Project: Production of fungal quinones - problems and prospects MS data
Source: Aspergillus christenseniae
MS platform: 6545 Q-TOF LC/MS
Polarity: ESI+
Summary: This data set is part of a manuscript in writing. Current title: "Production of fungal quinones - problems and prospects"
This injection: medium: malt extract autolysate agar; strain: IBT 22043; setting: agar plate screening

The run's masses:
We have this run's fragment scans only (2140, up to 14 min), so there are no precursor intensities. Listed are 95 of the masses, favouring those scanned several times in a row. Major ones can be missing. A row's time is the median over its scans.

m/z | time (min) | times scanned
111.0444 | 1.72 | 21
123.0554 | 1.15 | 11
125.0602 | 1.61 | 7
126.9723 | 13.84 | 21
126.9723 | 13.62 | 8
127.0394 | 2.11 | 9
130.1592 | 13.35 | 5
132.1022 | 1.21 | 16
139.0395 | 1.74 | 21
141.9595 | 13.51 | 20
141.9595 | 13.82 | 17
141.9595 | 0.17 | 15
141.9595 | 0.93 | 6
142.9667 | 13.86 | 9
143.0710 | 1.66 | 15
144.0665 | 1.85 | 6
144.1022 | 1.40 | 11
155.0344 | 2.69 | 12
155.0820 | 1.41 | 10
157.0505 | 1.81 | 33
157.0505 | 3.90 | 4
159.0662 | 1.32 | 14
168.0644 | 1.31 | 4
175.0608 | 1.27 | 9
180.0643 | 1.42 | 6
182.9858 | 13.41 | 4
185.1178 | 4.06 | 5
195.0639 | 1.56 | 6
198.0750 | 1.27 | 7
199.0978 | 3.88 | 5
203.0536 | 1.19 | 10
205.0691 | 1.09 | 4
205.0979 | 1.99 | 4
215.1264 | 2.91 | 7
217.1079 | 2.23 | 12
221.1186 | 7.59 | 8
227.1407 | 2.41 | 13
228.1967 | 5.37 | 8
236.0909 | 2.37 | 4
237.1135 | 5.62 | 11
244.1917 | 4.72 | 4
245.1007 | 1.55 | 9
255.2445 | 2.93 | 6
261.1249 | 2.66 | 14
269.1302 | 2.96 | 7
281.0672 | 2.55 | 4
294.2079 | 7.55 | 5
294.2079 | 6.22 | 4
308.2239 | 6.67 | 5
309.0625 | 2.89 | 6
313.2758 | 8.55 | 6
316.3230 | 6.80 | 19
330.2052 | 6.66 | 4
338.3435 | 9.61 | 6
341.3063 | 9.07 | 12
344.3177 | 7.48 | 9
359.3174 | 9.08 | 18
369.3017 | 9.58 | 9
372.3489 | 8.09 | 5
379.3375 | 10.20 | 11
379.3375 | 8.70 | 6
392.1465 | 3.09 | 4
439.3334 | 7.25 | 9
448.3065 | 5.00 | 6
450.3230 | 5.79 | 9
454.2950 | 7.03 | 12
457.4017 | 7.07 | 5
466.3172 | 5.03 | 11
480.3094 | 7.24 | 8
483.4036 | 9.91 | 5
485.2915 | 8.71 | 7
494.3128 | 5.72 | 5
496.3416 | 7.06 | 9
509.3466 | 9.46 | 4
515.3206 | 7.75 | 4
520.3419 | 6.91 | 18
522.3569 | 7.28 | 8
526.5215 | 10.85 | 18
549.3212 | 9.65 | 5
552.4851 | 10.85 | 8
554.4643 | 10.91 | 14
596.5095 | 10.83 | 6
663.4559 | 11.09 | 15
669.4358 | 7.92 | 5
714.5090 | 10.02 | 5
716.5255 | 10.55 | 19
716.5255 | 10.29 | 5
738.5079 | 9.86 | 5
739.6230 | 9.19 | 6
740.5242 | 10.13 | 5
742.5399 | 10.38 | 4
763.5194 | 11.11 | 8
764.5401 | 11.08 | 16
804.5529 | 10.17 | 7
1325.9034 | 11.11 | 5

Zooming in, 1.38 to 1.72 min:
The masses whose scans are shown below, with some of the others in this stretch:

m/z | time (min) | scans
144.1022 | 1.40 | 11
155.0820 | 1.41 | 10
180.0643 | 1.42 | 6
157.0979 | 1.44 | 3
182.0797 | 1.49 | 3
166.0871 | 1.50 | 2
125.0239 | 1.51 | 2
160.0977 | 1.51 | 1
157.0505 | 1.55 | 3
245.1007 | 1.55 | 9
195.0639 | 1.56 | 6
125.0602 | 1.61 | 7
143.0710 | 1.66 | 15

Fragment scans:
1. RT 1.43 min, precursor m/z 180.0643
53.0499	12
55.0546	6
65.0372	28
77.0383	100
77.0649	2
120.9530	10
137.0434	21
Low-mass fragments fit 77.0383 C6H5+, 55.0546 C4H7+. Formula: undetermined. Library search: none.

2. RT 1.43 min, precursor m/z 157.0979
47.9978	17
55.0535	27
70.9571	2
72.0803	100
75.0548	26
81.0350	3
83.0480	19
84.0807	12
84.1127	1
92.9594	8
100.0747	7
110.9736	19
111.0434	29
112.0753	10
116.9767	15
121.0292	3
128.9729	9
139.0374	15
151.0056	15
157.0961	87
Ion C7H13N2O2+, likely [M+H]+ of C7H12N2O2; structure open. Estimated probability 0.86.
Chance of each structure for C7H12N2O2 [M+H]+:
3-propylpiperazine-2,5-dione, CCCC1NC(=O)CNC1=O 8%
3-ethyl-3-methylpiperazine-2,6-dione, CCC1(C)NCC(=O)NC1=O 5%
CC(C)C1NC(=O)CNC1=O 4%
something else 83%
Assigned peaks:
m/z 55.0535 C4H7+
m/z 72.0803 C4H10N+ (C3H3NO2 lost)
m/z 75.0548 C2H7N2O+ (C5H6O lost)
m/z 83.0480 C5H7O+ (C2H6N2O lost)
m/z 84.0807 C5H10N+ (C2H3NO2 lost)
m/z 100.0747 C5H10NO+ (C2H3NO lost)
m/z 111.0434 C6H7O2+ (CH6N2 lost)
m/z 112.0753 C6H10NO+ (CH3NO lost)
m/z 157.0961 C7H13N2O2+ precursor

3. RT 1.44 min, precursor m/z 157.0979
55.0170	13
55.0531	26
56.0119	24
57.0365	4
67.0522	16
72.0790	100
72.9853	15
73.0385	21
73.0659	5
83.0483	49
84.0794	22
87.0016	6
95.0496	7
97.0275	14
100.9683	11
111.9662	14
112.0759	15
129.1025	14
The ion is C7H13N2O2+. Estimated probability 0.92.
Chance of each structure for C7H12N2O2 [M+H]+:
2-methyl-9-oxa-2,3-diazabicyclo[3.3.1]nonan-4-one, CN1NC(=O)C2CCCC1O2 19%
3-ethyl-3-methylpiperazine-2,5-dione, CCC1(C)NC(=O)CNC1=O 9%
CC(C)C1NC(=O)CNC1=O 8%
something else 64%
Assigned peaks:
m/z 55.0170 C3H3O+
m/z 55.0531 C4H7+
m/z 56.0119 C2H2NO+
m/z 73.0385 C2H5N2O+ (C5H8O lost)
m/z 83.0483 C5H7O+ (C2H6N2O lost)
m/z 84.0794 C5H10N+ (C2H3NO2 lost)
m/z 97.0275 C5H5O2+ (C2H8N2 lost)
m/z 112.0759 C6H10NO+ (CH3NO lost)

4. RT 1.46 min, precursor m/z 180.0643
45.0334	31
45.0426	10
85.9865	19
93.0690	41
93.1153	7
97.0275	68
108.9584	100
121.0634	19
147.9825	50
Low-mass fragments fit 93.0690 C7H9+, 45.0334 C2H5O+. Formula: undetermined. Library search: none.

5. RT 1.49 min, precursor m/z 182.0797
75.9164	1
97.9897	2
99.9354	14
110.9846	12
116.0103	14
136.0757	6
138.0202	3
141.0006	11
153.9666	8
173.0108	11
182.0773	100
The ion is C7H13NNaO3+. This ion alone may not settle the call.

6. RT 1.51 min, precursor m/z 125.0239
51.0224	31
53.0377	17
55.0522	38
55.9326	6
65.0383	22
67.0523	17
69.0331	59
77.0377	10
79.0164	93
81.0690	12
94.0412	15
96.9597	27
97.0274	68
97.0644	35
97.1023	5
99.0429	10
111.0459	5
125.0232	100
Ion C6H5O3+, likely [M+H]+ of C6H4O3; structure open. Estimated probability 0.84.
Chance of each structure for C6H4O3 [M+H]+:
cyclohex-5-ene-1,2,4-trione, O=C1C=CC(=O)C(=O)C1 16%
7-oxabicyclo[2.2.1]hept-5-ene-2,3-dione, O=C1C(=O)C2C=CC1O2 4%
something else 80%
Assigned peaks:
m/z 51.0224 C4H3+ (C2H2O3 lost)
m/z 53.0377 C4H5+ (C2O3 lost)
m/z 69.0331 C4H5O+ (C2O2 lost)
m/z 79.0164 C5H3O+ (CH2O2 lost)
m/z 97.0274 C5H5O2+ (CO lost)
m/z 125.0232 C6H5O3+ precursor

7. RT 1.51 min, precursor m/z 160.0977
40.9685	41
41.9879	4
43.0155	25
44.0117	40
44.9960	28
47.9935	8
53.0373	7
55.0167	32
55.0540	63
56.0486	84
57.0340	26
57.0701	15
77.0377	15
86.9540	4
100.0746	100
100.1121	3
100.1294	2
Likely C2:0 N-Acyl 5-aminovaleric acid, CC(=O)NCCCCC(=O)O (C7H13NO3, [M+H]+). Estimated probability 0.73. Class: Fatty Acyls.
Chance of each structure for C7H13NO3 [M+H]+:
C2:0 N-Acyl 5-aminovaleric acid, CC(=O)NCCCCC(=O)O 73%
something else 27%
Assigned peaks:
m/z 44.9960 CHO2+
m/z 53.0373 C4H5+
m/z 55.0167 C3H3O+
m/z 55.0540 C4H7+
m/z 56.0486 C3H6N+
m/z 57.0340 C3H5O+
m/z 57.0701 C4H9+
m/z 77.0377 C6H5+
m/z 100.0746 C5H10NO+ (*CCCNC(C)=O)

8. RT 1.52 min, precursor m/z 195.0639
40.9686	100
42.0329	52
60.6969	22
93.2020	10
Tentative composition C8H12NaO4+. This scan alone may not settle the call. Some main peaks are unassigned, so the spectrum may be mixed.

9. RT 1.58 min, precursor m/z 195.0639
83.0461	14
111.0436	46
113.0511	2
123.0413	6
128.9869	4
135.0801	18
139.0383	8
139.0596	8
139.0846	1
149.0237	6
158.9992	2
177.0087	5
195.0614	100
Tentative composition C8H12NaO4+. This scan alone may not settle the call. Estimated probability 0.75.
Chance of each structure for C8H12O4 [M+Na]+:
Ethyl 2,4-dioxohexanoate, CCOC(=O)C(=O)CC(=O)CC 22%
something else 78%
Assigned peaks:
m/z 83.0461 C3H8NaO+
m/z 111.0436 C6H7O2+ (C2H5NaO2 lost)
m/z 123.0413 C5H8NaO2+ (C3H4O2 lost)
m/z 139.0383 C7H7O3+
m/z 195.0614 C8H12NaO4+ precursor

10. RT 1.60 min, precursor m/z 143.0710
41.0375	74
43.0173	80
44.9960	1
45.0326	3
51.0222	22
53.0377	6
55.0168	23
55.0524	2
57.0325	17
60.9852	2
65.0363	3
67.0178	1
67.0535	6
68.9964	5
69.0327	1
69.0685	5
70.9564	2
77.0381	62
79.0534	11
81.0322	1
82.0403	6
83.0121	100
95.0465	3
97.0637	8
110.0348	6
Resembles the [M+H]+ spectrum of 1,3-Cyclohexanedione (O=C1CCCC(=O)C1, m/z 113.0597); the precursor differs by +CH2O. Formula C7H10O3, [M+H]+. The link is tentative.
Assigned peaks:
m/z 41.0375 C3H5+
m/z 43.0173 C2H3O+
m/z 44.9960 CHO2+ (C6H10O lost)
m/z 45.0326 C2H5O+ (C5H6O2 lost)
m/z 51.0222 C4H3+ (C3H8O3 lost)
m/z 53.0377 C4H5+ (C3H6O3 lost)
m/z 55.0168 C3H3O+ (C4H8O2 lost)
m/z 57.0325 C3H5O+ (C4H6O2 lost)
m/z 67.0535 C5H7+ (C2H4O3 lost)
m/z 77.0381 C6H5+
m/z 81.0322 C5H5O+ (C2H6O2 lost)
m/z 97.0637 C6H9O+ (CH2O2 lost)

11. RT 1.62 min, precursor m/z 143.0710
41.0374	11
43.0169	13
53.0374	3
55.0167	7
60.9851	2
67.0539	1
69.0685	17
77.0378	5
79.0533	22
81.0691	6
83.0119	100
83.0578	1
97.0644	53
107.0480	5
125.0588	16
The ion is C7H11O3+. Estimated probability 1.00.
Assigned peaks:
m/z 41.0374 C3H5+
m/z 43.0169 C2H3O+
m/z 55.0167 C3H3O+ (C4H8O2 lost)
m/z 69.0685 C5H9+ (C2H2O3 lost)
m/z 77.0378 C6H5+
m/z 79.0533 C6H7+ (CH2O2 + H2O lost)
m/z 81.0691 C6H9+ (CH2O3 lost)
m/z 83.0119 C4H3O2+ (C3H8O lost)
m/z 97.0644 C6H9O+ (CH2O2 lost)
m/z 107.0480 C7H7O+ (2 H2O lost)
m/z 125.0588 C7H9O2+ (H2O lost)

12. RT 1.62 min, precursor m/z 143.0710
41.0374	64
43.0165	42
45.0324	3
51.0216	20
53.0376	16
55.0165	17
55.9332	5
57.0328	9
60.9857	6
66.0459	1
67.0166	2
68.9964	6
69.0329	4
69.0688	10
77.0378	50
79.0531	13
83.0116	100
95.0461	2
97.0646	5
Ion C7H11O3+, likely [M+H]+ of C7H10O3; structure open. Estimated probability 0.98.
Assigned peaks:
m/z 41.0374 C3H5+
m/z 53.0376 C4H5+ (C3H6O3 lost)
m/z 57.0328 C3H5O+ (C4H6O2 lost)
m/z 68.9964 C3HO2+ (C4H10O lost)
m/z 69.0688 C5H9+ (C2H2O3 lost)
m/z 77.0378 C6H5+
m/z 79.0531 C6H7+ (CH2O2 + H2O lost)
m/z 83.0116 C4H3O2+ (C3H8O lost)
m/z 97.0646 C6H9O+ (CH2O2 lost)

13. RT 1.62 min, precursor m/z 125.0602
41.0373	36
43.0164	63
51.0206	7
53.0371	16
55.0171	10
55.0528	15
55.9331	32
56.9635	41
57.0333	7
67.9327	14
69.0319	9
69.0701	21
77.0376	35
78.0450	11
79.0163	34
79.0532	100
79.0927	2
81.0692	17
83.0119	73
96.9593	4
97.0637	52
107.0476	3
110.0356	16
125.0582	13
The ion is C7H9O2+. Estimated probability 1.00.
Chance of each structure for C7H8O2 [M+H]+:
5-ethylidene-3-methylfuran-2-one, CC=C1C=C(C)C(=O)O1 6%
3-propan-2-ylcyclobut-3-ene-1,2-dione, CC(C)c1cc(=O)c1=O 5%
5-propan-2-ylidenefuran-2-one, CC(C)=C1C=CC(=O)O1 5%
3-prop-1-enyl-2H-furan-5-one, CC=CC1=CC(=O)OC1 5%
5-propylidenefuran-2-one, CCC=C1C=CC(=O)O1 3%
something else 76%
Assigned peaks:
m/z 55.0171 C3H3O+ (C4H6O lost)
m/z 57.0333 C3H5O+ (C4H4O lost)
m/z 69.0701 C5H9+ (C2O2 lost)
m/z 77.0376 C6H5+ (CH4O2 lost)
m/z 78.0450 C6H6+•
m/z 79.0532 C6H7+ (CH2O2 lost)
m/z 81.0692 C6H9+ (CO2 lost)
m/z 83.0119 C4H3O2+ (C3H6 lost)
m/z 97.0637 C6H9O+ (CO lost)
m/z 110.0356 C6H6O2+•
m/z 125.0582 C7H9O2+ precursor

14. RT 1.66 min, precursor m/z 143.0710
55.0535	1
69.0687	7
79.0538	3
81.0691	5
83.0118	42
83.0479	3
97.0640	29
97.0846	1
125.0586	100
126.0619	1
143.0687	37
The ion is C7H11O3+. Estimated probability 1.00.
Assigned peaks:
m/z 69.0687 C5H9+ (C2H2O3 lost)
m/z 81.0691 C6H9+ (CH2O3 lost)
m/z 83.0118 C4H3O2+ (C3H8O lost)
m/z 97.0640 C6H9O+ (CH2O2 lost)
m/z 125.0586 C7H9O2+ (H2O lost)
m/z 143.0687 C7H11O3+ precursor

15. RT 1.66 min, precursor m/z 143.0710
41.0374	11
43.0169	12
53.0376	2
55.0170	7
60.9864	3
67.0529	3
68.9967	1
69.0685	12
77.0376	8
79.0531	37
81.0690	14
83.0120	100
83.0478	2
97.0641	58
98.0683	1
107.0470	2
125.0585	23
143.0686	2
The ion is C7H11O3+. Estimated probability 1.00.
Assigned peaks:
m/z 41.0374 C3H5+
m/z 43.0169 C2H3O+
m/z 55.0170 C3H3O+ (C4H8O2 lost)
m/z 69.0685 C5H9+ (C2H2O3 lost)
m/z 77.0376 C6H5+
m/z 79.0531 C6H7+ (CH2O2 + H2O lost)
m/z 81.0690 C6H9+ (CH2O3 lost)
m/z 83.0120 C4H3O2+ (C3H8O lost)
m/z 97.0641 C6H9O+ (CH2O2 lost)
m/z 125.0585 C7H9O2+ (H2O lost)
m/z 143.0686 C7H11O3+ precursor

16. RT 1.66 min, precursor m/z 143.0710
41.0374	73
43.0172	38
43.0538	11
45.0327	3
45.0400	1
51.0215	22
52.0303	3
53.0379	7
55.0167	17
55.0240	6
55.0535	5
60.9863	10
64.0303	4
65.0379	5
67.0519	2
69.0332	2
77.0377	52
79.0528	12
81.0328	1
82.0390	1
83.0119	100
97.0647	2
Ion C7H11O3+, likely [M+H]+ of C7H10O3; structure open. Estimated probability 0.98.
Assigned peaks:
m/z 41.0374 C3H5+
m/z 43.0172 C2H3O+
m/z 43.0538 C3H7+
m/z 53.0379 C4H5+ (C3H6O3 lost)
m/z 55.0167 C3H3O+ (C4H8O2 lost)
m/z 55.0535 C4H7+ (C3H4O3 lost)
m/z 65.0379 C5H5+ (C2H6O3 lost)
m/z 77.0377 C6H5+
m/z 79.0528 C6H7+ (CH2O2 + H2O lost)
m/z 83.0119 C4H3O2+ (C3H8O lost)

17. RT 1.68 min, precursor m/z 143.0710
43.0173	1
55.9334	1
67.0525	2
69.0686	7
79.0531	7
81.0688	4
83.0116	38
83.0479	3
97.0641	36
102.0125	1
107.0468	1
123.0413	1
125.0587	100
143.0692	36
The ion is C7H11O3+. Estimated probability 1.00.
Assigned peaks:
m/z 69.0686 C5H9+ (C2H2O3 lost)
m/z 79.0531 C6H7+ (CH2O2 + H2O lost)
m/z 81.0688 C6H9+ (CH2O3 lost)
m/z 83.0116 C4H3O2+ (C3H8O lost)
m/z 97.0641 C6H9O+ (CH2O2 lost)
m/z 125.0587 C7H9O2+ (H2O lost)
m/z 143.0692 C7H11O3+ precursor

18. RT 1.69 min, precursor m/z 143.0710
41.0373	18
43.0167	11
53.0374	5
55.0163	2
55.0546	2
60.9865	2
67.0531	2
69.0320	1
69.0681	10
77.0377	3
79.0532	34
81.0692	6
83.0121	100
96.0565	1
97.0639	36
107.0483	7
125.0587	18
The ion is C7H11O3+. Estimated probability 1.00.
Assigned peaks:
m/z 43.0167 C2H3O+
m/z 53.0374 C4H5+ (C3H6O3 lost)
m/z 79.0532 C6H7+ (CH2O2 + H2O lost)
m/z 81.0692 C6H9+ (CH2O3 lost)
m/z 83.0121 C4H3O2+ (C3H8O lost)
m/z 97.0639 C6H9O+ (CH2O2 lost)
m/z 107.0483 C7H7O+ (2 H2O lost)
m/z 125.0587 C7H9O2+ (H2O lost)

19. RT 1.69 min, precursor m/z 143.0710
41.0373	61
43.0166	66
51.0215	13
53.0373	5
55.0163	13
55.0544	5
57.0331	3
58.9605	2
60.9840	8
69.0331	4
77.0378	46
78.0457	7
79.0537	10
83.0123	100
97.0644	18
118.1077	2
Ion C7H11O3+, likely [M+H]+ of C7H10O3; structure open. Estimated probability 0.98.
Assigned peaks:
m/z 53.0373 C4H5+ (C3H6O3 lost)
m/z 55.0544 C4H7+ (C3H4O3 lost)
m/z 77.0378 C6H5+
m/z 79.0537 C6H7+ (CH2O2 + H2O lost)
m/z 83.0123 C4H3O2+ (C3H8O lost)
m/z 97.0644 C6H9O+ (CH2O2 lost)

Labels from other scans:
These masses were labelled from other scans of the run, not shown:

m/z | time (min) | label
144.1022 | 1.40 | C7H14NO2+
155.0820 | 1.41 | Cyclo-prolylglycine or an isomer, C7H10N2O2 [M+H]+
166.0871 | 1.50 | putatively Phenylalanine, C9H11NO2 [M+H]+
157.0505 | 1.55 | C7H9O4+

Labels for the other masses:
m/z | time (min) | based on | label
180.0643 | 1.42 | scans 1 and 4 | not assigned
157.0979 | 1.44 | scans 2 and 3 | probably C7H12N2O2 [M+H]+
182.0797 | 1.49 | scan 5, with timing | probably [M+Na]+ of the molecule that gives 160.0977 (likely C2:0 N-Acyl 5-aminovaleric acid)
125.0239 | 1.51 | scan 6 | probably C6H4O3 [M+H]+
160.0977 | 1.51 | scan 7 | likely C2:0 N-Acyl 5-aminovaleric acid, C7H13NO3 [M+H]+
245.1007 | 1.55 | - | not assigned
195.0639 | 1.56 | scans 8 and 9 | tentatively C8H12NaO4+ (the spectrum may be mixed)
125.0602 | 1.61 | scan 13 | C7H9O2+
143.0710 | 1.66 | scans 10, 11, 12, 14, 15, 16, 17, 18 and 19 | probably C7H10O3 [M+H]+

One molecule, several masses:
- At 1.51 min, 2 masses probably come from one molecule, likely C2:0 N-Acyl 5-aminovaleric acid (C7H13NO3): 160.0977 [M+H]+ and 182.0797 [M+Na]+.